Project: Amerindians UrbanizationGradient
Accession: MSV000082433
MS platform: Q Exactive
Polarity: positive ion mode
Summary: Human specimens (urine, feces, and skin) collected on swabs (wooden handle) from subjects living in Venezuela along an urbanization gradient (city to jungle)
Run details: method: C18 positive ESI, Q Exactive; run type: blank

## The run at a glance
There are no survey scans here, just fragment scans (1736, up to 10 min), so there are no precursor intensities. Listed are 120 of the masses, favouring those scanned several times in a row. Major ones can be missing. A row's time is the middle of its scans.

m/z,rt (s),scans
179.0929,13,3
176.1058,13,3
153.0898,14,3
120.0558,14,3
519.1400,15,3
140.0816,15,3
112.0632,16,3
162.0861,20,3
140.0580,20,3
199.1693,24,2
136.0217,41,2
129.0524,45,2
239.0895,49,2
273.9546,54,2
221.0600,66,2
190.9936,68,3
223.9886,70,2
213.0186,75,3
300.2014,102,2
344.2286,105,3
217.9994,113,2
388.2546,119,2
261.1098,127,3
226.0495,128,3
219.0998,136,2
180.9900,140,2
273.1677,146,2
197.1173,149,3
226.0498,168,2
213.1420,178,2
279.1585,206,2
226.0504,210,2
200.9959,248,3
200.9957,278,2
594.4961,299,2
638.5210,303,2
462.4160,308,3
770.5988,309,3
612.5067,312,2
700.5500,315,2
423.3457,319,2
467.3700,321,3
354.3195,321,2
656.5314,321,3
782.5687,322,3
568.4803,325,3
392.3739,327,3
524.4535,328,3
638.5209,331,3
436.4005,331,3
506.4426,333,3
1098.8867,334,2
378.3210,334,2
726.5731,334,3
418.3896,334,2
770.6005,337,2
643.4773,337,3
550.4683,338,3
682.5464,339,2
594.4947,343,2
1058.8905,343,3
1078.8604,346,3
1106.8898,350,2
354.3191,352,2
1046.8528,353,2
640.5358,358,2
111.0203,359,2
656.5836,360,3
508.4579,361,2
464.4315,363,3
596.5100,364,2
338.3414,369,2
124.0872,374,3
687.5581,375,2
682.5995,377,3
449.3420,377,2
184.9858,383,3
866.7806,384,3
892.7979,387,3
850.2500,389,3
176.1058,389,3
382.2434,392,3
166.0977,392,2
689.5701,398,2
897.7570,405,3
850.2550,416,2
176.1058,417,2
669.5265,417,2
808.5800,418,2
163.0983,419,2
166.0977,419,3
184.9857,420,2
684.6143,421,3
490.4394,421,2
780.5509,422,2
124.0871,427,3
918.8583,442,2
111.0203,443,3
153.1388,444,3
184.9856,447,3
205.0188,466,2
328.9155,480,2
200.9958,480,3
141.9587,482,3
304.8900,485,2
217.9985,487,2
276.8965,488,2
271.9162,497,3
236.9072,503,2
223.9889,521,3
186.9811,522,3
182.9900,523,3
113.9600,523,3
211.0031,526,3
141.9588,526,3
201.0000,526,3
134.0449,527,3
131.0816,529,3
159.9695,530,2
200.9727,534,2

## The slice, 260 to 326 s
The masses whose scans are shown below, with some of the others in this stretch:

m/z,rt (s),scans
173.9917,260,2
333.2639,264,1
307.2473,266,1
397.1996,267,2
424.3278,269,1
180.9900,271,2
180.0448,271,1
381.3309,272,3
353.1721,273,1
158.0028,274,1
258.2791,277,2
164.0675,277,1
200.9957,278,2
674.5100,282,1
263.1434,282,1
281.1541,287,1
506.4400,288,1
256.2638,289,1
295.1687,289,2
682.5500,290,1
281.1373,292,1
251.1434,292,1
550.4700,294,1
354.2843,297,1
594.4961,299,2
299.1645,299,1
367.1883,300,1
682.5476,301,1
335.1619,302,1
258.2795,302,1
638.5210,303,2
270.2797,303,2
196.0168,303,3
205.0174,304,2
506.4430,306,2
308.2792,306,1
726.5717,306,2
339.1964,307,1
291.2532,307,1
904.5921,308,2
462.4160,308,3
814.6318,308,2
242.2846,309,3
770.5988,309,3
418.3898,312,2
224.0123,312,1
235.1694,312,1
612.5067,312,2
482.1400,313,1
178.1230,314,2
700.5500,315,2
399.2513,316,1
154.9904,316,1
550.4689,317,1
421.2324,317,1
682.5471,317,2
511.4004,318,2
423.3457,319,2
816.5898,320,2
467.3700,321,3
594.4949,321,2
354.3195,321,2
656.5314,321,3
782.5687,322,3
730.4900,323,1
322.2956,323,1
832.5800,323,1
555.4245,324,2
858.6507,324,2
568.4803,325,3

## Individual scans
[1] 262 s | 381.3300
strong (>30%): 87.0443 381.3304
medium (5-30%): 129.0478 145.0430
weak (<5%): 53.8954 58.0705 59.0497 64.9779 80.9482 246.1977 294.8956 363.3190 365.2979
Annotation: Fragments with one fitting formula: 87.0443 C4H7O2+, 59.0497 C3H7O+. No confident formula. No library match.

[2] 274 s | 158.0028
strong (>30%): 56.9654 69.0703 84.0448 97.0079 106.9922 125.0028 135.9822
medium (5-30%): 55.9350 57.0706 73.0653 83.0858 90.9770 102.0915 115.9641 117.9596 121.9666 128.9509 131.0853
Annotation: No confident formula. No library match.

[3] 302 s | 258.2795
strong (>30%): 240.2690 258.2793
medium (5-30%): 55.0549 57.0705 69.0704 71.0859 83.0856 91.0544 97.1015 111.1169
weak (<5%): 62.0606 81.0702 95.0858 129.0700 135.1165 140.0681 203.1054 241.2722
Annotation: Ion C16H36NO+, likely [M+H]+ of C16H35NO; structure open. Estimated probability 0.96.
Possible structures for C16H35NO [M+H]+ (probability):
  1-aminohexadecan-2-ol, CCCCCCCCCCCCCCC(O)CN (0.22)
  CCCCCCCCCCCCC(O)CCCN (in silico) (0.03)
  something else (0.75)
Peak formulas, by exact mass:
  258.2793 precursor
  240.2690 C16H34N+ (loss of H2O)
  111.1169 C8H15+
  97.1015 C7H13+
  95.0858 C7H11+
  83.0856 C6H11+
  81.0702 C6H9+
  71.0859 C5H11+ (loss of C11H25NO)
  69.0704 C5H9+
  62.0606 C2H8NO+ (loss of C14H28)
  57.0705 C4H9+
  55.0549 C4H7+

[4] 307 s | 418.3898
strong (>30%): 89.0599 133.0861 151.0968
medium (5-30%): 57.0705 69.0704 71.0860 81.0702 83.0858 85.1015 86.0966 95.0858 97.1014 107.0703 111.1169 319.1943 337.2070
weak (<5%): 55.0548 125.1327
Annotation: Ion C24H52NO4+, likely [M+NH4]+ of C24H48O4; structure open. Estimated probability 0.97.
Possible structures for C24H48O4 [M+NH4]+ (probability):
  2-[2-[2-[(Z)-octadec-9-enoxy]ethoxy]ethoxy]ethanol, CCCCCCCCC=CCCCCCCCCOCCOCCOCCO (0.44)
  something else (0.56)
Peak formulas, by exact mass:
  151.0968 C6H15O4+
  111.1169 C8H15+
  107.0703 C4H11O3+
  97.1014 C7H13+
  95.0858 C7H11+
  85.1015 C6H13+
  83.0858 C6H11+
  81.0702 C6H9+
  71.0860 C5H11+
  69.0704 C5H9+
  57.0705 C4H9+
  55.0548 C4H7+

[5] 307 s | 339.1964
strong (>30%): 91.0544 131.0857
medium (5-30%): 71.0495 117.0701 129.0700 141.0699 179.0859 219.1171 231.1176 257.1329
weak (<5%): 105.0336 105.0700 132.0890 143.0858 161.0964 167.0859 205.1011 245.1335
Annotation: Ion C22H27O3+, likely [M+H]+ of C22H26O3; structure open. Estimated probability 0.76.
Peak formulas, by exact mass:
  257.1329 C20H17+
  219.1171 C17H15+ (loss of C5H12O3)
  179.0859 C14H11+ (loss of C8H16O3)
  161.0964 C11H13O+ (loss of C11H14O2)
  141.0699 C11H9+ (loss of C11H18O3)
  131.0857 C10H11+
  129.0700 C10H9+
  117.0701 C9H9+
  105.0700 C8H9+
  105.0336 C7H5O+
  91.0544 C7H7+
  71.0495 C4H7O+

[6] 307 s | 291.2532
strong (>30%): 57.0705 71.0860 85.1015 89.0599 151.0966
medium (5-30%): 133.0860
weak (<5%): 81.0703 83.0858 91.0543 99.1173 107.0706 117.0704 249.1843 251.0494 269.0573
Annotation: [M+H]+ of C16H34O4; a weak lead is 2-[2-(2-decoxyethoxy)ethoxy]ethanol, CCCCCCCCCCOCCOCCOCCO or something close to it. Estimated probability 0.53.
Peak formulas, by exact mass:
  151.0966 C6H15O4+ (loss of C10H20)
  107.0706 C4H11O3+ (loss of C12H24O)
  85.1015 C6H13+
  71.0860 C5H11+
  57.0705 C4H9+

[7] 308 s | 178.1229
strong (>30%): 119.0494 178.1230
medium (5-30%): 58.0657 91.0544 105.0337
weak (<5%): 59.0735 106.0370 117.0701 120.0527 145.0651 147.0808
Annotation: Ion formula C11H16NO+; adduct and structure open. Estimated probability 1.00.
Possible structures for C11H16NO [M]+ (probability):
  (3-formylphenyl)methyl-trimethylazanium, C[N+](C)(C)Cc1cccc(C=O)c1 (0.30)
  (2-formylphenyl)methyl-trimethylazanium, C[N+](C)(C)Cc1ccccc1C=O (0.27)
  trimethyl(phenacyl)azanium, C[N+](C)(C)CC(=O)c1ccccc1 (0.16)
  (4-formylphenyl)methyl-trimethylazanium, C[N+](C)(C)Cc1ccc(C=O)cc1 (0.04)
  something else (0.23)
Peak formulas, by exact mass:
  178.1230 precursor
  119.0494 C8H7O+ (loss of C3H9N)
  117.0701 C9H9+ (loss of C2H7NO)
  105.0337 C7H5O+ (loss of C4H11N)
  91.0544 C7H7+ (loss of C4H9NO)
  58.0657 C3H8N+ (loss of C8H8O)

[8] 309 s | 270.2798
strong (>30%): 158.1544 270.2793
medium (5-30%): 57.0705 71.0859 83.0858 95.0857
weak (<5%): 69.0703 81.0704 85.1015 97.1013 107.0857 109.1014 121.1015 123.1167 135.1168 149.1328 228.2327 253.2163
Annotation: Ion C17H36NO+, likely [M+H]+ of C17H35NO; structure open. Estimated probability 0.93.
Possible structures for C17H35NO [M+H]+ (probability):
  N,N-bis(2-ethylhexyl)formamide, CCCCC(CC)CN(C=O)CC(CC)CCCC (0.28)
  N,N-dioctylformamide, CCCCCCCCN(C=O)CCCCCCCC (0.06)
  N-octylnonanamide, CCCCCCCCNC(=O)CCCCCCCC (0.04)
  something else (0.62)
Peak formulas, by exact mass:
  270.2793 precursor
  228.2327 C14H30NO+ (loss of C3H6)
  158.1544 C9H20NO+ (loss of C8H16)
  135.1168 C10H15+
  123.1167 C9H15+
  121.1015 C9H13+
  109.1014 C8H13+
  107.0857 C8H11+
  97.1013 C7H13+ (loss of C10H23NO)
  95.0857 C7H11+
  85.1015 C6H13+ (loss of C11H23NO)
  83.0858 C6H11+ (loss of C11H25NO)
  81.0704 C6H9+
  71.0859 C5H11+ (loss of C12H25NO)
  69.0703 C5H9+
  57.0705 C4H9+

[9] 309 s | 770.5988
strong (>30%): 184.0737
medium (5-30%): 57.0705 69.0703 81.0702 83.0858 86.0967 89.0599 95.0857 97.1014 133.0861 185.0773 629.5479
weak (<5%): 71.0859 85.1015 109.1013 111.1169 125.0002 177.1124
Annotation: Fragments with one fitting formula: 97.1014 C7H13+, 95.0857 C7H11+, 89.0599 C4H9O2+, 86.0967 C5H12N+, 83.0858 C6H11+, 81.0702 C6H9+, 69.0703 C5H9+, 57.0705 C4H9+. No confident formula. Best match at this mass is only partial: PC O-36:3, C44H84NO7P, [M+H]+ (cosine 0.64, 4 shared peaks).

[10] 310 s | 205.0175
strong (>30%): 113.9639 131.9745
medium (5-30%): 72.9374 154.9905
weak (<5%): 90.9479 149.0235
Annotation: Likely inorganic or metal-containing ion. Estimated probability 0.80.

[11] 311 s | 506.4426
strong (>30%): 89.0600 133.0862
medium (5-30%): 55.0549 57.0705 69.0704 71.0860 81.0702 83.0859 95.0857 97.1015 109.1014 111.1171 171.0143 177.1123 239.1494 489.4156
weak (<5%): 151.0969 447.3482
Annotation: Ion C28H60NO6+, likely [M+NH4]+ of C28H56O6; structure open. Estimated probability 0.96. Class: Organooxygen compounds.
Possible structures for C28H56O6 [M+NH4]+ (probability):
  CCCCCCCCC=CCCCCCCCCOCCOCCOCCOCCOCCO (0.49)
  something else (0.51)
Peak formulas, by exact mass:
  489.4156 C28H57O6+ (loss of NH3)
  239.1494 C10H23O6+
  151.0969 C6H15O4+
  111.1171 C8H15+
  109.1014 C8H13+
  97.1015 C7H13+
  95.0857 C7H11+
  83.0859 C6H11+
  81.0702 C6H9+
  71.0860 C5H11+
  69.0704 C5H9+
  57.0705 C4H9+
  55.0549 C4H7+

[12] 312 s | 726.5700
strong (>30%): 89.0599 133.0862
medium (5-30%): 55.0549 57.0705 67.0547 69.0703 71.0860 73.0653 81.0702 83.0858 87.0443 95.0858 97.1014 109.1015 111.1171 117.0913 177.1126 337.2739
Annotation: [M+NH4]+ of C38H76O11; a weak lead is CCCCCCCCC=CCCCCCCCCOCCOCCOCCOCCOCCOCCOCCOCCOCCOCCO or something close to it. Estimated probability 0.62. Class: Organooxygen compounds.
Peak formulas, by exact mass:
  337.2739 C21H37O3+
  117.0913 C6H13O2+
  111.1171 C8H15+
  109.1015 C8H13+
  97.1014 C7H13+
  95.0858 C7H11+
  87.0443 C4H7O2+
  83.0858 C6H11+
  81.0702 C6H9+
  73.0653 C4H9O+
  71.0860 C5H11+
  69.0703 C5H9+
  67.0547 C5H7+
  57.0705 C4H9+
  55.0549 C4H7+

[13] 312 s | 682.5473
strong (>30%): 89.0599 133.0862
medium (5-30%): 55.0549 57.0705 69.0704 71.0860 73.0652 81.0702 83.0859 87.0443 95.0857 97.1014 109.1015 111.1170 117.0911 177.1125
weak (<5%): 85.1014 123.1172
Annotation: [M+NH4]+ of C36H72O10; a weak lead is CCCCCCCCC=CCCCCCCCCOCCOCCOCCOCCOCCOCCOCCOCCOCCO or something close to it. Estimated probability 0.59.
Peak formulas, by exact mass:
  123.1172 C9H15+
  117.0911 C6H13O2+
  111.1170 C8H15+
  109.1015 C8H13+
  97.1014 C7H13+
  95.0857 C7H11+
  87.0443 C4H7O2+
  85.1014 C6H13+
  83.0859 C6H11+
  81.0702 C6H9+
  73.0652 C4H9O+
  71.0860 C5H11+
  69.0704 C5H9+
  57.0705 C4H9+
  55.0549 C4H7+

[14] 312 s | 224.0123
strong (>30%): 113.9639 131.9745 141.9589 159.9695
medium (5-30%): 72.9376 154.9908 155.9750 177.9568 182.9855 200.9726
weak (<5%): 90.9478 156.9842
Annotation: Likely inorganic or metal-containing ion. Estimated probability 0.80.

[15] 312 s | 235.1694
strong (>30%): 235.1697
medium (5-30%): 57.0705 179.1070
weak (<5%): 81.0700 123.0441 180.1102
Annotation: [M+H]+ of C15H22O2; a weak lead is 3,5-Ditert-butyl-4-hydroxybenzaldehyde, CC(C)(C)c1cc(C=O)cc(C(C)(C)C)c1O or something close to it. Estimated probability 0.59.
Possible structures for C15H22O2 [M+H]+ (probability):
  3,5-Ditert-butyl-4-hydroxybenzaldehyde, CC(C)(C)c1cc(C=O)cc(C(C)(C)C)c1O (0.44)
  3,5-Di-tert-butylsalicylaldehyde, CC(C)(C)c1cc(C=O)c(O)c(C(C)(C)C)c1 (0.06)
  something else (0.50)
Peak formulas, by exact mass:
  235.1697 precursor
  179.1070 C11H15O2+ (loss of C4H8)
  123.0441 C7H7O2+ (loss of C8H16)
  57.0705 C4H9+ (loss of C11H14O2)

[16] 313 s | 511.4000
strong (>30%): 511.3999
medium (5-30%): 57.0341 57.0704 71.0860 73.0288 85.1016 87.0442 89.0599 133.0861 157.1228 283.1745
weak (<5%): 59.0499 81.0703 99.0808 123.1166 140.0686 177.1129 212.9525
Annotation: Ion C30H55O6+, likely [M+H]+ of C30H54O6; structure open. This scan alone may not settle the call. Estimated probability 0.83.
Peak formulas, by exact mass:
  511.3999 precursor
  157.1228 C9H17O2+
  123.1166 C9H15+
  99.0808 C6H11O+
  87.0442 C4H7O2+
  85.1016 C6H13+
  81.0703 C6H9+
  73.0288 C3H5O2+
  71.0860 C5H11+
  59.0499 C3H7O+
  57.0704 C4H9+
  57.0341 C3H5O+

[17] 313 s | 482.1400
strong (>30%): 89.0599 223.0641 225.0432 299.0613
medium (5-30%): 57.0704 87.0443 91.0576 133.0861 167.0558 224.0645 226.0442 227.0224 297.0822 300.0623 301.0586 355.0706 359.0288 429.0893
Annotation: Likely siloxane background ion. Estimated probability 0.95.

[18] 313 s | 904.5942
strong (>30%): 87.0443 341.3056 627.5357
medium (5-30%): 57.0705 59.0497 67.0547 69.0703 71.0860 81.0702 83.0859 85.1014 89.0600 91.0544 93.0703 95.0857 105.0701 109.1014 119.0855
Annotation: Level 3: PI 38:4 | C47H83O13P | [M+NH4]+.
Peak formulas, by exact mass:
  627.5357 C41H71O4+
  341.3056 C21H41O3+
  119.0855 C9H11+
  109.1014 C8H13+
  105.0701 C8H9+
  95.0857 C7H11+
  93.0703 C7H9+
  91.0544 C7H7+
  87.0443 C4H7O2+
  85.1014 C6H13+
  83.0859 C6H11+
  81.0702 C6H9+
  71.0860 C5H11+
  69.0703 C5H9+
  67.0547 C5H7+
  59.0497 C3H7O+
  57.0705 C4H9+

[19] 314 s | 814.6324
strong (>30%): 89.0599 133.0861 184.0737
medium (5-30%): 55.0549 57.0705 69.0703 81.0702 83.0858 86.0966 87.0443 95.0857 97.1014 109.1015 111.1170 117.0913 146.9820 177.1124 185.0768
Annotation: Fragments with one fitting formula: 111.1170 C8H15+, 109.1015 C8H13+, 97.1014 C7H13+, 89.0599 C4H9O2+, 87.0443 C4H7O2+, 86.0966 C5H12N+, 83.0858 C6H11+, 81.0702 C6H9+, 69.0703 C5H9+, 57.0705 C4H9+, 55.0549 C4H7+. No confident formula. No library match.

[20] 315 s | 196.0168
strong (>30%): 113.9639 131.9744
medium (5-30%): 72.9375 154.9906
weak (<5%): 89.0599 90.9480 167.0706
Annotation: Likely inorganic or metal-containing ion. Estimated probability 0.80.

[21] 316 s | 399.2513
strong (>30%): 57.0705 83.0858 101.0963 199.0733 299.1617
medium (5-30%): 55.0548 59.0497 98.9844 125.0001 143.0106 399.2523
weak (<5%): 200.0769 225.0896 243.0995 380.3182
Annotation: C18H39O7P, seen as [M+H]+; assigned to Tri(butoxyethyl)phosphate, CCCCOCCOP(=O)(OCCOCCCC)OCCOCCCC. Estimated probability 0.97.
Possible structures for C18H39O7P [M+H]+ (probability):
  Tri(butoxyethyl)phosphate, CCCCOCCOP(=O)(OCCOCCCC)OCCOCCCC (0.97)
  something else (0.03)
Peak formulas, by exact mass:
  399.2523 precursor
  299.1617 C12H28O6P+ (*OP(=O)(OCCOCCCC)OCCOCCCC)
  199.0733 C6H16O5P+
  143.0106 C2H8O5P+
  125.0001 C2H6O4P+
  101.0963 C6H13O+ (*CCOCCCC)
  98.9844 H4O4P+
  83.0858 C6H11+
  59.0497 C3H7O+
  57.0705 C4H9+ (*CCCC)
  55.0548 C4H7+

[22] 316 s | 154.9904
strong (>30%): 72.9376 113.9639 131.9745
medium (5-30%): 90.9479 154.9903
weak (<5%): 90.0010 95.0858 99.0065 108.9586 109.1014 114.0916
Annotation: Likely inorganic or metal-containing ion. Estimated probability 0.80.

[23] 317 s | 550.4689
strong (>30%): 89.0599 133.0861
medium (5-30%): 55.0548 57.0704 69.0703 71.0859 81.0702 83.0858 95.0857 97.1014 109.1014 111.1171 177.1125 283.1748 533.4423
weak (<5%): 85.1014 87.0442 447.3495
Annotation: [M+NH4]+ of C30H60O7; a weak lead is CCCCCCCCC=CCCCCCCCCOCCOCCOCCOCCOCCOCCO or something close to it. Estimated probability 0.63. Class: Organooxygen compounds.
Peak formulas, by exact mass:
  533.4423 C30H61O7+ (loss of NH3)
  283.1748 C12H27O7+
  111.1171 C8H15+
  109.1014 C8H13+
  97.1014 C7H13+
  95.0857 C7H11+
  87.0442 C4H7O2+
  85.1014 C6H13+
  83.0858 C6H11+
  81.0702 C6H9+
  71.0859 C5H11+
  69.0703 C5H9+
  57.0704 C4H9+
  55.0548 C4H7+

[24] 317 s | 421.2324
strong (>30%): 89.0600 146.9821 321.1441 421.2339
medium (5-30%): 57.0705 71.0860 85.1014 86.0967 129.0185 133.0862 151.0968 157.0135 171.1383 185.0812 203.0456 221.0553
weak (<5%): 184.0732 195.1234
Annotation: Appears at about the same time as scan 21, and together they fit one molecule, C18H39O7P, as [M+H]+ there and [M+Na]+ here. Going by this scan only: Fragments with one fitting formula: 89.0600 C4H9O2+, 86.0967 C5H12N+, 85.1014 C6H13+, 71.0860 C5H11+, 57.0705 C4H9+. No confident formula. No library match.

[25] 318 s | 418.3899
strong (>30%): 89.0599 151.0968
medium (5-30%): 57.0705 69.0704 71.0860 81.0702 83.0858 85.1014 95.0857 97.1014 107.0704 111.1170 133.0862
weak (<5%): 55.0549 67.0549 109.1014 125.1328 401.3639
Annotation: Ion C24H52NO4+, likely [M+NH4]+ of C24H48O4; structure open. Estimated probability 0.97.
Possible structures for C24H48O4 [M+NH4]+ (probability):
  2-[2-[2-[(Z)-octadec-9-enoxy]ethoxy]ethoxy]ethanol, CCCCCCCCC=CCCCCCCCCOCCOCCOCCO (0.44)
  something else (0.56)
Peak formulas, by exact mass:
  401.3639 C24H49O4+ (loss of NH3)
  151.0968 C6H15O4+
  125.1328 C9H17+
  111.1170 C8H15+
  107.0704 C4H11O3+
  97.1014 C7H13+
  95.0857 C7H11+
  85.1014 C6H13+
  83.0858 C6H11+
  81.0702 C6H9+
  71.0860 C5H11+
  69.0704 C5H9+
  57.0705 C4H9+
  55.0549 C4H7+

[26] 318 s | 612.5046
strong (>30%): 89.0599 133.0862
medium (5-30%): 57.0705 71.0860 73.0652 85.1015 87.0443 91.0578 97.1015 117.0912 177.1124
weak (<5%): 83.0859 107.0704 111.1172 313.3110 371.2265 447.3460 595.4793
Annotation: [M+NH4]+ of C32H66O9; a weak lead is CCCCCCCCCCCCOCCOCCOCCOCCOCCOCCOCCOCCOCCCC or something close to it. Estimated probability 0.52.
Possible structures for C32H66O9 [M+NH4]+ (probability):
  CCCCCCCCCCCCOCCOCCOCCOCCOCCOCCOCCOCCOCCCC (0.37)
  CCCCCCCCCCCCCCCCOCCOCCOCCOCCOCCOCCOCCOCCO (0.04)
  something else (0.59)
Peak formulas, by exact mass:
  595.4793 C32H67O9+ (loss of NH3)
  371.2265 C16H35O9+
  313.3110 C20H41O2+
  117.0912 C6H13O2+
  111.1172 C8H15+
  97.1015 C7H13+
  87.0443 C4H7O2+
  85.1015 C6H13+
  83.0859 C6H11+
  73.0652 C4H9O+
  71.0860 C5H11+
  57.0705 C4H9+

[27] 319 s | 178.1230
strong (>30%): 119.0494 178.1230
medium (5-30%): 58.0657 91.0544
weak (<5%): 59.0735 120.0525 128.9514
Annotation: Ion formula C11H16NO+; adduct and structure open. Estimated probability 1.00. Class: Benzene and substituted derivatives.
Possible structures for C11H16NO [M]+ (probability):
  (3-formylphenyl)methyl-trimethylazanium, C[N+](C)(C)Cc1cccc(C=O)c1 (0.31)
  (2-formylphenyl)methyl-trimethylazanium, C[N+](C)(C)Cc1ccccc1C=O (0.27)
  trimethyl(phenacyl)azanium, C[N+](C)(C)CC(=O)c1ccccc1 (0.16)
  (4-formylphenyl)methyl-trimethylazanium, C[N+](C)(C)Cc1ccc(C=O)cc1 (0.04)
  something else (0.22)
Peak formulas, by exact mass:
  178.1230 precursor
  119.0494 C8H7O+ (loss of C3H9N)
  91.0544 C7H7+ (loss of C4H9NO)
  58.0657 C3H8N+ (loss of C8H8O)

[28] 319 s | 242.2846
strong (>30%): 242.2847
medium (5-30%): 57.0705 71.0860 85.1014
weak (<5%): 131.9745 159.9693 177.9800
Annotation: Ion formula C16H36N+; adduct and structure open. Estimated probability 1.00.
Peak formulas, by exact mass:
  242.2847 precursor
  85.1014 C6H13+ (loss of C10H23N)
  71.0860 C5H11+ (loss of C11H25N)
  57.0705 C4H9+ (loss of C12H27N)

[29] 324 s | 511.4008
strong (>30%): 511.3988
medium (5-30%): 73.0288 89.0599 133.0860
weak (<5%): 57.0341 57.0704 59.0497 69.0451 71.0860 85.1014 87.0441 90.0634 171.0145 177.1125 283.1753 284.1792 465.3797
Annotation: Fragments with one fitting formula: 89.0599 C4H9O2+, 87.0441 C4H7O2+, 85.1014 C6H13+, 73.0288 C3H5O2+, 71.0860 C5H11+, 69.0451 C3H5N2+, 59.0497 C3H7O+, 57.0704 C4H9+, 57.0341 C3H5O+. No confident formula. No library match.

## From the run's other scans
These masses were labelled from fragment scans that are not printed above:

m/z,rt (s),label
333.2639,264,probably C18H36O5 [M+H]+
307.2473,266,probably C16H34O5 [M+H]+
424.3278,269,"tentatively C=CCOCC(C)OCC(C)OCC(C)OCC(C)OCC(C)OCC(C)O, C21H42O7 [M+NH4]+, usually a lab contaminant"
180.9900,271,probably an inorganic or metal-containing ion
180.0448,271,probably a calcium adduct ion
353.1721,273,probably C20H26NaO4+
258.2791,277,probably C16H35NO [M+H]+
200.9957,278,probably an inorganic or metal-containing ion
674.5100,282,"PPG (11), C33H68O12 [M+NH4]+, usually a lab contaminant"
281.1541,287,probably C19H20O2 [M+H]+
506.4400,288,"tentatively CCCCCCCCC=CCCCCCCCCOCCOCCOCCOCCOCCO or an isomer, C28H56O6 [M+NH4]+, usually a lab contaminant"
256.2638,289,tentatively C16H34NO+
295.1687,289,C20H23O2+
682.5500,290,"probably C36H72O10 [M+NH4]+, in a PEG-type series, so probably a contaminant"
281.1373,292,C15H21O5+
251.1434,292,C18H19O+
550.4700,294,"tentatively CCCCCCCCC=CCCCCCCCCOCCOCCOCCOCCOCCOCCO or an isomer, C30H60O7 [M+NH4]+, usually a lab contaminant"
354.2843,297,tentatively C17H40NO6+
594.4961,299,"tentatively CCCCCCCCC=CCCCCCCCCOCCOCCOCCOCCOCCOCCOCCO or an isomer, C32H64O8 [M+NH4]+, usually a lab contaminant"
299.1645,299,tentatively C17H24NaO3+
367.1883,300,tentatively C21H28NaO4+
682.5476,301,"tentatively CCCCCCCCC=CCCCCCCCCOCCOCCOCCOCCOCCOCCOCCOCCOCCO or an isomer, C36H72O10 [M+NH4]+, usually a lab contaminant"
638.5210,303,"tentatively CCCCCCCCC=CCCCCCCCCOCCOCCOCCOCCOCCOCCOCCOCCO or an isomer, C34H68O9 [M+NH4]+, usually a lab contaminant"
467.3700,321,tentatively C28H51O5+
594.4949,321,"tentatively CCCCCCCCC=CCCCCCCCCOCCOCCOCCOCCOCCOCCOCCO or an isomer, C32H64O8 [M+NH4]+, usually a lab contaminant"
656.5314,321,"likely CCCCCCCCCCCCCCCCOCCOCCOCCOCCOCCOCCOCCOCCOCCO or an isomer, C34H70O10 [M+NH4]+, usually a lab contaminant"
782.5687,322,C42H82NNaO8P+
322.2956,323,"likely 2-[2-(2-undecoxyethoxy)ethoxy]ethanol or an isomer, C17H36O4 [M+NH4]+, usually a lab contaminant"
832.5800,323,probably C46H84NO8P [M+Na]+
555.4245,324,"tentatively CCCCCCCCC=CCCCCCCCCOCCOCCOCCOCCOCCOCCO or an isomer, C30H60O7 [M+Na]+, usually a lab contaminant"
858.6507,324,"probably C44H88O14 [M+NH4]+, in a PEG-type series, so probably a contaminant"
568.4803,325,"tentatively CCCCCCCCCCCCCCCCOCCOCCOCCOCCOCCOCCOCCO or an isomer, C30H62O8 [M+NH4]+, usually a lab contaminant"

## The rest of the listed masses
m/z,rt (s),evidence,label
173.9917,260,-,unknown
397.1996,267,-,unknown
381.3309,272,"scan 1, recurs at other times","unknown (perhaps background, or a peak's tail)"
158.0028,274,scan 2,unknown
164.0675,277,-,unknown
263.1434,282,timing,probably [M+H-H2O]+ of the molecule that gives 281.1541 (C19H20O2)
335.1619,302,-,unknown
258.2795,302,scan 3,probably C16H35NO [M+H]+
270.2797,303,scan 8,probably C17H35NO [M+H]+
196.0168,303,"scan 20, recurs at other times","probably an inorganic or metal-containing ion (perhaps background, or a peak's tail)"
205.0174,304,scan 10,probably an inorganic or metal-containing ion
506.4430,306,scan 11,"probably C28H56O6 [M+NH4]+, in a PEG-type series, so probably a contaminant"
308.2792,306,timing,"probably [M+NH4]+ of the molecule that gives 291.2532 (tentatively 2-[2-(2-decoxyethoxy)ethoxy]ethanol or an isomer), usually a lab contaminant"
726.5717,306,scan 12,"tentatively CCCCCCCCC=CCCCCCCCCOCCOCCOCCOCCOCCOCCOCCOCCOCCOCCO or an isomer, C38H76O11 [M+NH4]+, usually a lab contaminant"
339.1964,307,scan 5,probably C22H26O3 [M+H]+
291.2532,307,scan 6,"tentatively 2-[2-(2-decoxyethoxy)ethoxy]ethanol or an isomer, C16H34O4 [M+H]+, usually a lab contaminant"
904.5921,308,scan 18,"PI 38:4, C47H83O13P [M+NH4]+"
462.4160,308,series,"likely an ethoxylated polymer, one of a series 44.026 Da apart in neutral mass"
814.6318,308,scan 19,unknown
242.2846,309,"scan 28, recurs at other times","C16H36N+ (perhaps background, or a peak's tail)"
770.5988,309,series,"likely an ethoxylated polymer, one of a series 44.026 Da apart in neutral mass"
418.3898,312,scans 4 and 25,"probably C24H48O4 [M+NH4]+, in a PEG-type series, so probably a contaminant"
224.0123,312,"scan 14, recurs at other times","probably an inorganic or metal-containing ion (perhaps background, or a peak's tail)"
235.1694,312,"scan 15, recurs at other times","tentatively 3,5-Ditert-butyl-4-hydroxybenzaldehyde or an isomer, C15H22O2 [M+H]+, usually a lab contaminant (perhaps background, or a peak's tail)"
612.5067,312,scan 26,"tentatively CCCCCCCCCCCCOCCOCCOCCOCCOCCOCCOCCOCCOCCCC or an isomer, C32H66O9 [M+NH4]+, usually a lab contaminant"
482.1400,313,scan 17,probably a siloxane background ion
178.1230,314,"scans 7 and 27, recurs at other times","C11H16NO+ (perhaps background, or a peak's tail)"
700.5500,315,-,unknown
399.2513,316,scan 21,"Tri(butoxyethyl)phosphate, C18H39O7P [M+H]+, usually a lab contaminant"
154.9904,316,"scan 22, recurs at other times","probably an inorganic or metal-containing ion (perhaps background, or a peak's tail)"
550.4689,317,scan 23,"tentatively CCCCCCCCC=CCCCCCCCCOCCOCCOCCOCCOCCOCCO or an isomer, C30H60O7 [M+NH4]+, usually a lab contaminant"
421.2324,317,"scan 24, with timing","probably [M+Na]+ of the molecule that gives 399.2513 (Tri(butoxyethyl)phosphate), usually a lab contaminant"
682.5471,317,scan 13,"tentatively CCCCCCCCC=CCCCCCCCCOCCOCCOCCOCCOCCOCCOCCOCCOCCO or an isomer, C36H72O10 [M+NH4]+, usually a lab contaminant"
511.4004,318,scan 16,"probably C30H54O6 [M+H]+, in a PEG-type series, so probably a contaminant"
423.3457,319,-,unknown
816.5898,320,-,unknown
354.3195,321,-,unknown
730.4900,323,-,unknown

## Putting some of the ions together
- At 287 s, 2 masses probably come from one molecule, C19H20O2: 281.1541 [M+H]+ and 263.1434 [M+H-H2O]+.
- At 307 s, 2 masses probably come from one molecule, tentatively 2-[2-(2-decoxyethoxy)ethoxy]ethanol or an isomer (C16H34O4), usually a lab contaminant: 291.2532 [M+H]+ and 308.2792 [M+NH4]+.
- At 316 s, 2 masses probably come from one molecule, Tri(butoxyethyl)phosphate (C18H39O7P), usually a lab contaminant: 399.2513 [M+H]+ and 421.2324 [M+Na]+.